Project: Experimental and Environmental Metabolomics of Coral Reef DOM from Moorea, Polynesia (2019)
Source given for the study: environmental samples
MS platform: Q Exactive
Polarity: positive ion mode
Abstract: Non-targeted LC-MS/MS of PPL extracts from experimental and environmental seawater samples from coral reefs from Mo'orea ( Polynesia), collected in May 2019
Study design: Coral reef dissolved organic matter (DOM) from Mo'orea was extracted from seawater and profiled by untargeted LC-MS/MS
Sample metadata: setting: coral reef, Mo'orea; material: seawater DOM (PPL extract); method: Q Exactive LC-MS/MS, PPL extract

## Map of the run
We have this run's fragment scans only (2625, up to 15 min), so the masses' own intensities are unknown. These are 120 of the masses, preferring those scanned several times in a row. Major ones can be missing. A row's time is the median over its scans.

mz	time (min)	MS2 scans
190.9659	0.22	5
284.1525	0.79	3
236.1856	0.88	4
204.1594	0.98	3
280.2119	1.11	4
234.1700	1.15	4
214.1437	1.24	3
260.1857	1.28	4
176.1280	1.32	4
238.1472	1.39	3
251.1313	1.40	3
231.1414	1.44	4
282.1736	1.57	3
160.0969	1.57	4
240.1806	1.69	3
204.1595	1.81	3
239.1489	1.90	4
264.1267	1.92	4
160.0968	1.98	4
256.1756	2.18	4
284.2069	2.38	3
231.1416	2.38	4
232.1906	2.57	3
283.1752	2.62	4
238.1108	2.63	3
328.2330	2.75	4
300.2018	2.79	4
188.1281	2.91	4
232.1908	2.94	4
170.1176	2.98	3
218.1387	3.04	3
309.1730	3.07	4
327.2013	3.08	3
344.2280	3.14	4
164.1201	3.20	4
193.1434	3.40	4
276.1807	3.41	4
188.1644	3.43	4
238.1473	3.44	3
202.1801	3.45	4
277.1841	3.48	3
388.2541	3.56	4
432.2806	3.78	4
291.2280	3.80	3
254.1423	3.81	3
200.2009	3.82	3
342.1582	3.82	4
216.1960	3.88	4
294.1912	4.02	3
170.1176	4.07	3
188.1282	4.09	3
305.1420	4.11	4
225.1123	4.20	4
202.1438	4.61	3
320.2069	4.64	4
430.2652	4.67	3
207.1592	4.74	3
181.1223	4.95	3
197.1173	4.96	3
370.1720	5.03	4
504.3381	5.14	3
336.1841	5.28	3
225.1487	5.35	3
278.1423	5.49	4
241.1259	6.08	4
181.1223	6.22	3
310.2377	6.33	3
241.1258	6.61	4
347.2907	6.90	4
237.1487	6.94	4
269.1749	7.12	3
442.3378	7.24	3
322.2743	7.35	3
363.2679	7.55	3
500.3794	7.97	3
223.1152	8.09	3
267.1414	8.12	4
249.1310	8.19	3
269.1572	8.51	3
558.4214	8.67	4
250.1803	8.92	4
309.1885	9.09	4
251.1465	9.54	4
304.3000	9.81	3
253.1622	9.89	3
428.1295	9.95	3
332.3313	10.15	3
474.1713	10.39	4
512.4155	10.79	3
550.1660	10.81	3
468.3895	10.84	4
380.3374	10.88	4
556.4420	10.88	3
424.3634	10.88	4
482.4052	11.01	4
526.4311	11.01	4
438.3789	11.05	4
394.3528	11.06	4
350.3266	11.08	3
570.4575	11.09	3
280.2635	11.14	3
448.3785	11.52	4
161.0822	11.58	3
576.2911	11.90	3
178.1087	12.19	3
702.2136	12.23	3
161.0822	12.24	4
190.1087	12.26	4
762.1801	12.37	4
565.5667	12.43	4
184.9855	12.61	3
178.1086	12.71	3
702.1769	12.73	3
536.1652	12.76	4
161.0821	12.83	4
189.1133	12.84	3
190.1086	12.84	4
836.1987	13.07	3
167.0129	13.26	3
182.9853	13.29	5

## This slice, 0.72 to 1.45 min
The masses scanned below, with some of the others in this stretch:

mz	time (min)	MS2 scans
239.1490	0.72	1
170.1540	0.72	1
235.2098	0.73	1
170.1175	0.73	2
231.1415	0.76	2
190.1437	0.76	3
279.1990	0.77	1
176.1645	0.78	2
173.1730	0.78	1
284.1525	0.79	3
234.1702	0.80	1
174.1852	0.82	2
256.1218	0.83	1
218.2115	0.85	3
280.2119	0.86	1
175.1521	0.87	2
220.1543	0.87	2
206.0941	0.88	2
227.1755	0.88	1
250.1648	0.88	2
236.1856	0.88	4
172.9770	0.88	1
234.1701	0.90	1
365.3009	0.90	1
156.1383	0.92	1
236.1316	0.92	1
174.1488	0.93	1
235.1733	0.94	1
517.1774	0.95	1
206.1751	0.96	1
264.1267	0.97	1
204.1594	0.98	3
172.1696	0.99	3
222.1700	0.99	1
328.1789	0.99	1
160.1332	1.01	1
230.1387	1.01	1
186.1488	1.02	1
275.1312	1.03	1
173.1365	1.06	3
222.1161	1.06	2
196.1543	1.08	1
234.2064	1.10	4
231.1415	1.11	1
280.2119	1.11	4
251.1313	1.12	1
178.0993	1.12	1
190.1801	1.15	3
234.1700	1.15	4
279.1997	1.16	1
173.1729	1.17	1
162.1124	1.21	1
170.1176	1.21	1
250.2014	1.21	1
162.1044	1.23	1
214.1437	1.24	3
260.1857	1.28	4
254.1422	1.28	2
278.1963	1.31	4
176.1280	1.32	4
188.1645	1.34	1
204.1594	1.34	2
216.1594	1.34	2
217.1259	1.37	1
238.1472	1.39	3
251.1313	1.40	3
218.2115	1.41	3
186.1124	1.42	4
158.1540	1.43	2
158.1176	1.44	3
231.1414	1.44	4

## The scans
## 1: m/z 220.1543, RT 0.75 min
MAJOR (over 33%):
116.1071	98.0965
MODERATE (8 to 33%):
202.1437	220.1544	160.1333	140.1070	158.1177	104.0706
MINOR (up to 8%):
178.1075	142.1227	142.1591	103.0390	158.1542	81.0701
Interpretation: Ion formula C10H22NO4+; adduct and structure open. (p = 1.00).
Peaks: 81.0701: C6H9+ | 98.0965: C6H12N+ | 103.0390: C4H7O3+ | 104.0706: C4H10NO2+ | 116.1071: C6H14NO+ | 140.1070: C8H14NO+ | 142.1227: C8H16NO+ (loss of C2H6O3) | 142.1591: C9H20N+ (loss of CH2O4) | 158.1177: C8H16NO2+ (loss of C2H6O2) | 158.1542: C9H20NO+ (loss of CH2O3) | 160.1333: C8H18NO2+ (loss of C2H4O2) | 178.1075: C7H16NO4+ (loss of C3H6) | 202.1437: C10H20NO3+ (loss of H2O) | 220.1544: C10H22NO4+ (precursor)

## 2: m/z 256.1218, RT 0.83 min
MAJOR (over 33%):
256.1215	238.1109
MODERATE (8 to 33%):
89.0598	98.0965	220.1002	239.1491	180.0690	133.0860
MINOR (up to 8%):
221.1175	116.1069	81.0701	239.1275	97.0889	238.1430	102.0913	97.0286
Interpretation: Ion C9H22NO5S+, likely [M+H]+ of C9H21NO5S; structure open. (p = 0.82).
Candidates for C9H21NO5S [M+H]+, with the chance of each: 0.10 3-[bis(2-hydroxypropyl)amino]propane-1-sulfonic acid, CC(O)CN(CCCS(=O)(=O)O)CC(C)O | 0.90 none of these
Peaks: 81.0701: C6H9+ | 89.0598: C4H9O2+ | 97.0286: C5H5O2+ | 98.0965: C6H12N+ | 102.0913: C5H12NO+ | 116.1069: C6H14NO+ | 133.0860: C6H13O3+ | 180.0690: C6H14NO3S+ (loss of C3H8O2) | 220.1002: C9H18NO3S+ (loss of 2 H2O) | 238.1109: C9H20NO4S+ (loss of H2O) | 256.1215: C9H22NO5S+ (precursor)

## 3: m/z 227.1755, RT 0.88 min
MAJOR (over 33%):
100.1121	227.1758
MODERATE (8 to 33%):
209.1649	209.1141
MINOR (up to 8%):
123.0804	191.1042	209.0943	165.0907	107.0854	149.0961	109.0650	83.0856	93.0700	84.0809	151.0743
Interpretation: Ion formula C12H23N2O2+; adduct and structure open. (p = 0.92).
Peaks: 83.0856: C6H11+ | 84.0809: C5H10N+ | 93.0700: C7H9+ | 100.1121: C6H14N+ | 107.0854: C8H11+ | 109.0650: C7H9O+ | 123.0804: C8H11O+ | 149.0961: C10H13O+ | 209.1649: C12H21N2O+ (loss of H2O) | 227.1758: C12H23N2O2+ (precursor)

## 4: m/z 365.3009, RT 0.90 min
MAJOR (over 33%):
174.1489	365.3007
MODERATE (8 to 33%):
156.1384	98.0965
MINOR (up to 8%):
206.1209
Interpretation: Ion C18H41N2O5+, likely [M+H]+ of C18H40N2O5; structure open. (p = 0.99). Likely class: Organonitrogen compounds.
Candidates for C18H40N2O5 [M+H]+, with the chance of each: 0.42 CC(O)CN(CC(C)O)CC(C)OC(C)CN(CC(C)O)CC(C)O | 0.08 CC(O)CN(CC(C)O)C(C)COCC(C)N(CC(C)O)CC(C)O (in silico) | 0.50 none of these
Peaks: 98.0965: C6H12N+ | 156.1384: C9H18NO+ | 174.1489: C9H20NO2+ | 365.3007: C18H41N2O5+ (precursor)

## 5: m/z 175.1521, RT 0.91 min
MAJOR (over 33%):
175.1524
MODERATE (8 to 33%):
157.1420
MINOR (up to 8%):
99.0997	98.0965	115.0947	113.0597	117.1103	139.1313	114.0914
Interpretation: Ion formula C9H20NO2+; adduct and structure open. The selected precursor is its M+1 isotope peak.

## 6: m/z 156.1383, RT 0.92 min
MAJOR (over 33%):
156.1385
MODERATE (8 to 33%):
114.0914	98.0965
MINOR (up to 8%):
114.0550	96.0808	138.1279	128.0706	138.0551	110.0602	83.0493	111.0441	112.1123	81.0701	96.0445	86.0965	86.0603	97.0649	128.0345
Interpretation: Ion formula C9H18NO+; adduct and structure open. (p = 1.00).
Peaks: 81.0701: C6H9+ (loss of C3H9NO) | 83.0493: C5H7O+ (loss of C4H11N) | 86.0603: C4H8NO+ (loss of C5H10) | 86.0965: C5H12N+ (loss of C4H6O) | 96.0808: C6H10N+ (loss of C3H8O) | 97.0649: C6H9O+ (loss of C3H9N) | 98.0965: C6H12N+ (loss of C3H6O) | 112.1123: C7H14N+ (loss of C2H4O) | 114.0914: C6H12NO+ (loss of C3H6) | 138.1279: C9H16N+ (loss of H2O) | 156.1385: C9H18NO+ (precursor)

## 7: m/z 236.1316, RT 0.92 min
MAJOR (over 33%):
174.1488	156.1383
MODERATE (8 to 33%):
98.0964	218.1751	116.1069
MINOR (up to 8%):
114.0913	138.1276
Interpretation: Formula C10H21NO3S ([M+H]+), rings plus double bonds: 1. No structure assigned.
Peaks: 98.0964: C6H12N+ | 114.0913: C6H12NO+ | 116.1069: C6H14NO+ | 138.1276: C9H16N+ | 156.1383: C9H18NO+ (loss of CH4O2S) | 174.1488: C9H20NO2+ (loss of CH2OS)

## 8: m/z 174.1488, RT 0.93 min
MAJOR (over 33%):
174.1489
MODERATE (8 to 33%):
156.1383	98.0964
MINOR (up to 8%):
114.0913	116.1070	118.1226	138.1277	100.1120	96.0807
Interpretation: Ion formula C9H20NO2+; adduct and structure open. (p = 1.00).
Peaks: 96.0807: C6H10N+ | 98.0964: C6H12N+ (loss of C3H8O2) | 100.1120: C6H14N+ (loss of C3H6O2) | 114.0913: C6H12NO+ (loss of C3H8O) | 116.1070: C6H14NO+ (loss of C3H6O) | 118.1226: C6H16NO+ (loss of C3H4O) | 138.1277: C9H16N+ (loss of 2 H2O) | 156.1383: C9H18NO+ (loss of H2O) | 174.1489: C9H20NO2+ (precursor)

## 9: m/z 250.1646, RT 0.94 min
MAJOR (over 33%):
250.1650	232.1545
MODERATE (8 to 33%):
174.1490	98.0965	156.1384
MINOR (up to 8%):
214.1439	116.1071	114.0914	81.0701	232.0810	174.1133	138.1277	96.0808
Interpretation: Ion C11H24NO5+, likely [M+H]+ of C11H23NO5; structure open. (p = 0.89).
Peaks: 81.0701: C6H9+ | 96.0808: C6H10N+ | 98.0965: C6H12N+ | 114.0914: C6H12NO+ | 116.1071: C6H14NO+ | 138.1277: C9H16N+ | 156.1384: C9H18NO+ (loss of C2H6O4) | 174.1133: C8H16NO3+ (loss of C3H8O2) | 174.1490: C9H20NO2+ (loss of C2H4O3) | 214.1439: C11H20NO3+ (loss of 2 H2O) | 232.1545: C11H22NO4+ (loss of H2O) | 250.1650: C11H24NO5+ (precursor)

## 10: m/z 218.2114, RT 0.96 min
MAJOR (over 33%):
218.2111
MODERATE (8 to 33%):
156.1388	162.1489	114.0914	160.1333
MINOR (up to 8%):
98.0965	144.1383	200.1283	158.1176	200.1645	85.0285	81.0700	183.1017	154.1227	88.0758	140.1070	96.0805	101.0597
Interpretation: Ion formula C12H28NO2+; adduct and structure open. (p = 0.96).
Peaks: 81.0700: C6H9+ | 88.0758: C4H10NO+ | 96.0805: C6H10N+ | 98.0965: C6H12N+ | 101.0597: C5H9O2+ | 114.0914: C6H12NO+ | 144.1383: C8H18NO+ (loss of C4H10O) | 156.1388: C9H18NO+ | 160.1333: C8H18NO2+ (loss of C4H10) | 162.1489: C8H20NO2+ (loss of C4H8) | 218.2111: C12H28NO2+ (precursor)

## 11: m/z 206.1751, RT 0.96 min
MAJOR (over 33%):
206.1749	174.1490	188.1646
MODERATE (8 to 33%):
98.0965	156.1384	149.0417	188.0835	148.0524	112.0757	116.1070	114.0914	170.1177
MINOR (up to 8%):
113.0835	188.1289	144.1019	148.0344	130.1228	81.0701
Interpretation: Ion C10H24NO3+, likely [M+H]+ of C10H23NO3; structure open. (p = 0.94).
Peaks: 81.0701: C6H9+ | 98.0965: C6H12N+ | 112.0757: C6H10NO+ | 116.1070: C6H14NO+ (loss of C4H10O2) | 130.1228: C7H16NO+ (loss of C3H8O2) | 144.1019: C7H14NO2+ | 156.1384: C9H18NO+ | 174.1490: C9H20NO2+ (loss of CH4O) | 188.1646: C10H22NO2+ (loss of H2O) | 206.1749: C10H24NO3+ (precursor)

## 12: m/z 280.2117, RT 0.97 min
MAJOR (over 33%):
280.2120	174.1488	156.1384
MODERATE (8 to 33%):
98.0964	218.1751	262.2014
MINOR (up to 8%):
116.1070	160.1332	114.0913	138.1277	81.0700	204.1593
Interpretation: Ion formula C13H30NO5+; adduct and structure open. (p = 0.99).
Peaks: 81.0700: C6H9+ | 98.0964: C6H12N+ | 114.0913: C6H12NO+ | 116.1070: C6H14NO+ | 138.1277: C9H16N+ | 160.1332: C8H18NO2+ | 174.1488: C9H20NO2+ | 204.1593: C10H22NO3+ (loss of C3H8O2) | 218.1751: C11H24NO3+ (loss of C2H6O2) | 262.2014: C13H28NO4+ (loss of H2O) | 280.2120: C13H30NO5+ (precursor)

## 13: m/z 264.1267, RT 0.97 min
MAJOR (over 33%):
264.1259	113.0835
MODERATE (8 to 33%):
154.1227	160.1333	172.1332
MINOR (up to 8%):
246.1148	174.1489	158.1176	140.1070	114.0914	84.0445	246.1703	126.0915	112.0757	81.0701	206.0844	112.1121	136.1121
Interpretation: Best formula C11H21NO4S as [M+H]+; not identified further.
Peaks: 81.0701: C6H9+ | 84.0445: C4H6NO+ | 112.0757: C6H10NO+ | 112.1121: C7H14N+ | 114.0914: C6H12NO+ | 126.0915: C7H12NO+ | 136.1121: C9H14N+ | 140.1070: C8H14NO+ | 154.1227: C9H16NO+ | 158.1176: C8H16NO2+ | 160.1333: C8H18NO2+ | 172.1332: C9H18NO2+ (loss of C2H4O2S) | 174.1489: C9H20NO2+ (loss of C2H2O2S) | 206.0844: C8H16NO3S+ (loss of C3H6O) | 264.1259: C11H22NO4S+ (precursor)

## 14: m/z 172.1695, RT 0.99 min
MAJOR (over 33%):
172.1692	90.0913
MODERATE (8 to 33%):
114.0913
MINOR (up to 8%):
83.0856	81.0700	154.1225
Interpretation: Ion C10H22NO+, likely [M+H]+ of C10H21NO; structure open. (p = 0.97).
Peaks: 81.0700: C6H9+ | 83.0856: C6H11+ (loss of C4H11NO) | 90.0913: C4H12NO+ (loss of C6H10) | 114.0913: C6H12NO+ (loss of C4H10) | 172.1692: C10H22NO+ (precursor)

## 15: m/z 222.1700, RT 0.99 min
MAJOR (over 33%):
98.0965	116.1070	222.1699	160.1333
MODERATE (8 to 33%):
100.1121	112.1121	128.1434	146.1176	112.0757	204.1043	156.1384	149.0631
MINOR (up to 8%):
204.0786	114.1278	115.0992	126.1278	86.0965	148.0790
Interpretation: Ion formula C10H24NO4+; adduct and structure open. (p = 1.00).
Peaks: 86.0965: C5H12N+ | 98.0965: C6H12N+ | 100.1121: C6H14N+ | 112.0757: C6H10NO+ | 112.1121: C7H14N+ | 114.1278: C7H16N+ | 116.1070: C6H14NO+ | 126.1278: C8H16N+ | 128.1434: C8H18N+ (loss of C2H6O4) | 146.1176: C7H16NO2+ (loss of C3H8O2) | 156.1384: C9H18NO+ | 160.1333: C8H18NO2+ (loss of C2H6O2) | 222.1699: C10H24NO4+ (precursor)

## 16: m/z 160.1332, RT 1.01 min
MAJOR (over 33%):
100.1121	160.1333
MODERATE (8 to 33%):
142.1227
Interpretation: Ion formula C8H18NO2+; adduct and structure open. (p = 1.00).
Peaks: 100.1121: C6H14N+ (loss of C2H4O2) | 142.1227: C8H16NO+ (loss of H2O) | 160.1333: C8H18NO2+ (precursor)

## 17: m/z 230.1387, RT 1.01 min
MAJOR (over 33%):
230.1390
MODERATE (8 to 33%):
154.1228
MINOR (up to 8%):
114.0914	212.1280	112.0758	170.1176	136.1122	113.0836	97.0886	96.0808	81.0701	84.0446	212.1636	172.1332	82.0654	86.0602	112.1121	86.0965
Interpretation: Ion formula C11H20NO4+; adduct and structure open. (p = 0.99).
Peaks: 81.0701: C6H9+ | 82.0654: C5H8N+ | 84.0446: C4H6NO+ | 86.0602: C4H8NO+ | 86.0965: C5H12N+ | 96.0808: C6H10N+ | 112.0758: C6H10NO+ | 112.1121: C7H14N+ | 114.0914: C6H12NO+ | 136.1122: C9H14N+ (loss of C2H6O4) | 154.1228: C9H16NO+ (loss of C2H4O3) | 170.1176: C9H16NO2+ (loss of C2H4O2) | 172.1332: C9H18NO2+ (loss of C2H2O2) | 212.1280: C11H18NO3+ (loss of H2O) | 230.1390: C11H20NO4+ (precursor)

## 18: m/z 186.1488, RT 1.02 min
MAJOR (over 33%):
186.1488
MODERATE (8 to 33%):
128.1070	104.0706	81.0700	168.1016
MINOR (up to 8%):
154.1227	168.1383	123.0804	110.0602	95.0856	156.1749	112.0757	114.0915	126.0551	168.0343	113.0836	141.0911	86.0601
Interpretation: Ion formula C10H20NO2+; adduct and structure open. (p = 0.99).
Peaks: 81.0700: C6H9+ | 86.0601: C4H8NO+ | 95.0856: C7H11+ (loss of C3H9NO2) | 104.0706: C4H10NO2+ (loss of C6H10) | 112.0757: C6H10NO+ (loss of C4H10O) | 114.0915: C6H12NO+ (loss of C4H8O) | 123.0804: C8H11O+ | 128.1070: C7H14NO+ (loss of C3H6O) | 141.0911: C8H13O2+ (loss of C2H7N) | 154.1227: C9H16NO+ (loss of CH4O) | 168.1383: C10H18NO+ (loss of H2O) | 186.1488: C10H20NO2+ (precursor)

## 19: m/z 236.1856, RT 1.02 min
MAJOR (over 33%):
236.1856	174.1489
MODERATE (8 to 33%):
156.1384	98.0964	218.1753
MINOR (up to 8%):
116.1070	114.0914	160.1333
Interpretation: Ion C11H26NO4+, likely [M+H]+ of C11H25NO4; structure open. (p = 0.99).
Candidates for C11H25NO4 [M+H]+, with the chance of each: 0.38 CC(O)CN(CC(C)O)CC(C)OCCO | 0.62 none of these
Peaks: 98.0964: C6H12N+ | 114.0914: C6H12NO+ | 116.1070: C6H14NO+ | 156.1384: C9H18NO+ | 160.1333: C8H18NO2+ (loss of C3H8O2) | 174.1489: C9H20NO2+ (loss of C2H6O2) | 218.1753: C11H24NO3+ (loss of H2O) | 236.1856: C11H26NO4+ (precursor)

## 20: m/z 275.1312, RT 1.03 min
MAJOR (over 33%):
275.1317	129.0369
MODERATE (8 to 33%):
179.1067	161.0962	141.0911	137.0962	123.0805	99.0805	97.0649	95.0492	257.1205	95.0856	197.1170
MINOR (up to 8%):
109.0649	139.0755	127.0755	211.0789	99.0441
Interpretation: Tentative composition C13H23O4S+. (p = 0.51).
Peaks: 95.0492: C6H7O+ | 95.0856: C7H11+ | 97.0649: C6H9O+ | 99.0441: C5H7O2+ | 99.0805: C6H11O+ | 109.0649: C7H9O+ | 123.0805: C8H11O+ | 127.0755: C7H11O2+ | 129.0369: C6H9OS+ | 137.0962: C9H13O+ | 139.0755: C8H11O2+ | 141.0911: C8H13O2+ | 161.0962: C11H13O+ | 179.1067: C11H15O2+ | 197.1170: C11H17O3+ (loss of C2H6OS) | 211.0789: C11H15O2S+ | 257.1205: C13H21O3S+ (loss of H2O) | 275.1317: C13H23O4S+ (precursor)

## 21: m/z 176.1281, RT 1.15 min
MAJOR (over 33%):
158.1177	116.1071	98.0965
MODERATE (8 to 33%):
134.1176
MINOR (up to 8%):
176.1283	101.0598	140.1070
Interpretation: Ion C8H18NO3+, likely [M+H]+ of C8H17NO3; structure open. (p = 0.99).
Candidates for C8H17NO3 [M+H]+, with the chance of each: 0.12 N,N-bis(2-hydroxypropyl)acetamide, CC(=O)N(CC(C)O)CC(C)O | 0.88 none of these
Peaks: 98.0965: C6H12N+ (loss of C2H6O3) | 101.0598: C5H9O2+ (loss of C3H9NO) | 116.1071: C6H14NO+ (loss of C2H4O2) | 134.1176: C6H16NO2+ (loss of C2H2O) | 140.1070: C8H14NO+ (loss of 2 H2O) | 158.1177: C8H16NO2+ (loss of H2O) | 176.1283: C8H18NO3+ (precursor)

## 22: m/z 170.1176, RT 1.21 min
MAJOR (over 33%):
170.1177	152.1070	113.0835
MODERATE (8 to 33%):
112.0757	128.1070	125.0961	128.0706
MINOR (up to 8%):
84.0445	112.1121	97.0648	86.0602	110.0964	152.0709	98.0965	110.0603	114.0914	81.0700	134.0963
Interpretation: Ion C9H16NO2+, likely [M+H]+ of C9H15NO2; structure open. (p = 0.85).
Peaks: 81.0700: C6H9+ (loss of C3H7NO2) | 84.0445: C4H6NO+ (loss of C5H10O) | 86.0602: C4H8NO+ (loss of C5H8O) | 97.0648: C6H9O+ (loss of C3H7NO) | 98.0965: C6H12N+ (loss of C3H4O2) | 110.0603: C6H8NO+ (loss of C3H8O) | 110.0964: C7H12N+ (loss of C2H4O2) | 112.0757: C6H10NO+ (loss of C3H6O) | 112.1121: C7H14N+ (loss of C2H2O2) | 114.0914: C6H12NO+ (loss of C3H4O) | 125.0961: C8H13O+ (loss of CH3NO) | 128.0706: C6H10NO2+ (loss of C3H6) | 128.1070: C7H14NO+ (loss of C2H2O) | 134.0963: C9H12N+ (loss of 2 H2O) | 152.1070: C9H14NO+ (loss of H2O) | 170.1177: C9H16NO2+ (precursor)

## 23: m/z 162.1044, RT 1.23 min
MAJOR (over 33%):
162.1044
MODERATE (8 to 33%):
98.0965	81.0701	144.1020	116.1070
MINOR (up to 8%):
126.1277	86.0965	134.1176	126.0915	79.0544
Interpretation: Ion C8H17ClN+, likely [M+H]+ of C8H16ClN; structure open. (p = 0.87).
Peaks: 81.0701: C6H9+ | 86.0965: C5H12N+ (loss of C3H5Cl) | 98.0965: C6H12N+ (loss of C2H5Cl) | 126.1277: C8H16N+ (loss of HCl) | 162.1044: C8H17ClN+ (precursor)

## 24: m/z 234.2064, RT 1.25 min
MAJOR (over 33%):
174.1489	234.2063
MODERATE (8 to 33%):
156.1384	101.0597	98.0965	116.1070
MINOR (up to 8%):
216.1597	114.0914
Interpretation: Ion formula C12H28NO3+; adduct and structure open. (p = 1.00).
Peaks: 98.0965: C6H12N+ | 101.0597: C5H9O2+ | 114.0914: C6H12NO+ | 116.1070: C6H14NO+ | 156.1384: C9H18NO+ | 174.1489: C9H20NO2+ (loss of C3H8O) | 234.2063: C12H28NO3+ (precursor)

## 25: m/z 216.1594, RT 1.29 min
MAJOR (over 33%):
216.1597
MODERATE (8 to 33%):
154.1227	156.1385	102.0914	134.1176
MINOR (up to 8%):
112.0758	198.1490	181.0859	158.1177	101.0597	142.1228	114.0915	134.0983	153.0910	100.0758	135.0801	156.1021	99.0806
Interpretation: Ion formula C11H22NO3+; adduct and structure open. (p = 1.00).
Peaks: 99.0806: C6H11O+ | 100.0758: C5H10NO+ | 101.0597: C5H9O2+ | 102.0914: C5H12NO+ | 112.0758: C6H10NO+ | 114.0915: C6H12NO+ | 134.1176: C6H16NO2+ (loss of C5H6O) | 135.0801: C9H11O+ | 142.1228: C8H16NO+ (loss of C3H6O2) | 153.0910: C9H13O2+ | 154.1227: C9H16NO+ (loss of C2H6O2) | 156.1021: C8H14NO2+ (loss of C3H8O) | 156.1385: C9H18NO+ (loss of C2H4O2) | 158.1177: C8H16NO2+ (loss of C3H6O) | 198.1490: C11H20NO2+ (loss of H2O) | 216.1597: C11H22NO3+ (precursor)

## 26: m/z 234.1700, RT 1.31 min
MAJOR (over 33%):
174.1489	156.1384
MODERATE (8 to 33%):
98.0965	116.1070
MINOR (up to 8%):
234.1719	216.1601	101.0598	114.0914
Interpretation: Ion formula C11H24NO4+; adduct and structure open. (p = 1.00). Likely class: Carboxylic acids and derivatives.
Peaks: 98.0965: C6H12N+ | 101.0598: C5H9O2+ | 114.0914: C6H12NO+ | 116.1070: C6H14NO+ | 156.1384: C9H18NO+ (loss of C2H6O3) | 174.1489: C9H20NO2+ (loss of C2H4O2) | 216.1601: C11H22NO3+ (loss of H2O) | 234.1719: C11H24NO4+ (precursor)

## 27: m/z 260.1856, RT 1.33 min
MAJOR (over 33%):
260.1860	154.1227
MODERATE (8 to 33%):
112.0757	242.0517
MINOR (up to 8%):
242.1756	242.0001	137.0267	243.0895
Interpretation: Ion formula C13H26NO4+; adduct and structure open. (p = 0.91).
Peaks: 112.0757: C6H10NO+ | 154.1227: C9H16NO+ | 242.1756: C13H24NO3+ (loss of H2O) | 260.1860: C13H26NO4+ (precursor)

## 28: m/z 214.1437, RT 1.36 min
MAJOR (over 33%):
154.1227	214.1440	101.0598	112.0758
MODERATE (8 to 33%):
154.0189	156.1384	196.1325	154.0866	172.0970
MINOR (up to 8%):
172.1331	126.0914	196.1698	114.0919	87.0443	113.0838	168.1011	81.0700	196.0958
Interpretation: Ion formula C11H20NO3+; adduct and structure open. (p = 1.00).
Peaks: 81.0700: C6H9+ | 87.0443: C4H7O2+ | 101.0598: C5H9O2+ | 112.0758: C6H10NO+ | 114.0919: C6H12NO+ | 126.0914: C7H12NO+ (loss of C4H8O2) | 154.0866: C8H12NO2+ (loss of C3H8O) | 154.1227: C9H16NO+ (loss of C2H4O2) | 156.1384: C9H18NO+ (loss of C2H2O2) | 168.1011: C9H14NO2+ (loss of C2H6O) | 172.0970: C8H14NO3+ (loss of C3H6) | 172.1331: C9H18NO2+ (loss of C2H2O) | 196.1325: C11H18NO2+ (loss of H2O) | 214.1440: C11H20NO3+ (precursor)

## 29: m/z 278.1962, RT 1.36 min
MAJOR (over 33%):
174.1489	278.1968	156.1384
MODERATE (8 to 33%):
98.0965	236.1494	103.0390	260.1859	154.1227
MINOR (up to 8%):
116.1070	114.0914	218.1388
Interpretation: Ion C13H28NO5+, likely [M+H]+ of C13H27NO5; structure open. (p = 0.90).
Peaks: 98.0965: C6H12N+ | 103.0390: C4H7O3+ | 114.0914: C6H12NO+ | 116.1070: C6H14NO+ | 156.1384: C9H18NO+ | 174.1489: C9H20NO2+ | 218.1388: C10H20NO4+ (loss of C3H8O) | 236.1494: C10H22NO5+ (loss of C3H6) | 260.1859: C13H26NO4+ (loss of H2O) | 278.1968: C13H28NO5+ (precursor)

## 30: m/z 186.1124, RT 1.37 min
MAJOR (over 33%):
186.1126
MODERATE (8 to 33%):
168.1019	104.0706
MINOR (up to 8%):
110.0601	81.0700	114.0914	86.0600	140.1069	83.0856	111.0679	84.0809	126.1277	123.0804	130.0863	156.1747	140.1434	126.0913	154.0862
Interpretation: Ion formula C9H16NO3+; adduct and structure open. (p = 1.00).
Peaks: 81.0700: C6H9+ | 83.0856: C6H11+ | 84.0809: C5H10N+ | 86.0600: C4H8NO+ | 104.0706: C4H10NO2+ (loss of C5H6O) | 110.0601: C6H8NO+ (loss of C3H8O2) | 114.0914: C6H12NO+ (loss of C3H4O2) | 123.0804: C8H11O+ (loss of CH5NO2) | 126.0913: C7H12NO+ (loss of C2H4O2) | 130.0863: C6H12NO2+ (loss of C3H4O) | 140.1069: C8H14NO+ (loss of CH2O2) | 154.0862: C8H12NO2+ (loss of CH4O) | 168.1019: C9H14NO2+ (loss of H2O) | 186.1126: C9H16NO3+ (precursor)

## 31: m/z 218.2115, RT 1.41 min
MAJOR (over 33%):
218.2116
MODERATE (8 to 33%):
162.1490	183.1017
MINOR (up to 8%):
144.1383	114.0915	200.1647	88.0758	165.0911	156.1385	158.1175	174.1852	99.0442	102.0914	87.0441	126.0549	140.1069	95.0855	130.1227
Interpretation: Ion formula C12H28NO2+; adduct and structure open. (p = 0.90).
Peaks: 87.0441: C4H7O2+ | 88.0758: C4H10NO+ | 95.0855: C7H11+ | 102.0914: C5H12NO+ | 114.0915: C6H12NO+ | 130.1227: C7H16NO+ (loss of C5H12O) | 144.1383: C8H18NO+ (loss of C4H10O) | 156.1385: C9H18NO+ | 162.1490: C8H20NO2+ (loss of C4H8) | 174.1852: C10H24NO+ (loss of C2H4O) | 218.2116: C12H28NO2+ (precursor)

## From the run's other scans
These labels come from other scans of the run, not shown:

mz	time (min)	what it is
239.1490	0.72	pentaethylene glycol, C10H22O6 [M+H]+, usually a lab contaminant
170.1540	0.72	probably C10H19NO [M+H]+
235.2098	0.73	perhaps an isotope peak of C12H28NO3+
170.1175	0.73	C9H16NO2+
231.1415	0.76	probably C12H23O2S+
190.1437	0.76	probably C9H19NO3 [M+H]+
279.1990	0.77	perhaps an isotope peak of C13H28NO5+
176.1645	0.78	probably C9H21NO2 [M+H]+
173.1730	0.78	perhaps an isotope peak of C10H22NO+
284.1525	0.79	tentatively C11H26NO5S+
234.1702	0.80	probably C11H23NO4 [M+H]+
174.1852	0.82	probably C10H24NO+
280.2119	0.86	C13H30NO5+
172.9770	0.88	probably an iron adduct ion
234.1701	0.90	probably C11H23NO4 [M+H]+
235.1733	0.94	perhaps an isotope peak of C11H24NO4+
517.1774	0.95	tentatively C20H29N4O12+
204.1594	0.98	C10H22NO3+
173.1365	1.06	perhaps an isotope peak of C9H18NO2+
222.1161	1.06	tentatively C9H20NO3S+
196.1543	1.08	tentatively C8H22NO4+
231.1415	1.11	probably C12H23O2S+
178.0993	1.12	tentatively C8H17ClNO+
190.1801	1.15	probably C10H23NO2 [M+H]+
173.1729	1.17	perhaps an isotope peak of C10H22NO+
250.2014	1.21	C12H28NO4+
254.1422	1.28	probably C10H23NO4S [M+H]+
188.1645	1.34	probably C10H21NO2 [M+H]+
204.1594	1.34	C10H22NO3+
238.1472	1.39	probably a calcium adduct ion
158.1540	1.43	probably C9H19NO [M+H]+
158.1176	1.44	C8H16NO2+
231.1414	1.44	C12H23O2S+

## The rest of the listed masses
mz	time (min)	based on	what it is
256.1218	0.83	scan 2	probably C9H21NO5S [M+H]+
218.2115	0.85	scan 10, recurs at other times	C12H28NO2+ (perhaps background, or a peak's tail)
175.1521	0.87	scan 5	perhaps an isotope peak of C9H20NO2+
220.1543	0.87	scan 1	C10H22NO4+
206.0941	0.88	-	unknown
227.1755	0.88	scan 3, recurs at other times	C12H23N2O2+ (perhaps background, or a peak's tail)
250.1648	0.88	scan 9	probably C11H23NO5 [M+H]+
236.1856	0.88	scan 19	probably C11H25NO4 [M+H]+
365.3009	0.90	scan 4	probably C18H40N2O5 [M+H]+
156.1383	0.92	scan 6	C9H18NO+
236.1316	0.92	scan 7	probably C10H21NO3S [M+H]+
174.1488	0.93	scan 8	C9H20NO2+
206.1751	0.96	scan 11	probably C10H23NO3 [M+H]+
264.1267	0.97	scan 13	probably C11H21NO4S [M+H]+
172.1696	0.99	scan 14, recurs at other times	probably C10H21NO [M+H]+ (perhaps background, or a peak's tail)
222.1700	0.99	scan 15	C10H24NO4+
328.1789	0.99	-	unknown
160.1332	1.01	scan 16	C8H18NO2+
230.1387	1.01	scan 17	C11H20NO4+
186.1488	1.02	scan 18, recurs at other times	C10H20NO2+ (perhaps background, or a peak's tail)
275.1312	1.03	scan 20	tentatively C13H23O4S+
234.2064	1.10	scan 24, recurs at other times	C12H28NO3+ (perhaps background, or a peak's tail)
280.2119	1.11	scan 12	C13H30NO5+
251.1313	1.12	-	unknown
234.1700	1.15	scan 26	C11H24NO4+
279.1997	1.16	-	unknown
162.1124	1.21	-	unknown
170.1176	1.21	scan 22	probably C9H15NO2 [M+H]+
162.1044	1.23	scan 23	probably C8H16ClN [M+H]+
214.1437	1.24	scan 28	C11H20NO3+
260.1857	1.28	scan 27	C13H26NO4+
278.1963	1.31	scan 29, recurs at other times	probably C13H27NO5 [M+H]+ (perhaps background, or a peak's tail)
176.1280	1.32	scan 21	probably C8H17NO3 [M+H]+
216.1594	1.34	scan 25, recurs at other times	C11H22NO3+ (perhaps background, or a peak's tail)
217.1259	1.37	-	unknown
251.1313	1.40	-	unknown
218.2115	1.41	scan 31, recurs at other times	C12H28NO2+ (perhaps background, or a peak's tail)
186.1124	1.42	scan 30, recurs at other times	C9H16NO3+ (perhaps background, or a peak's tail)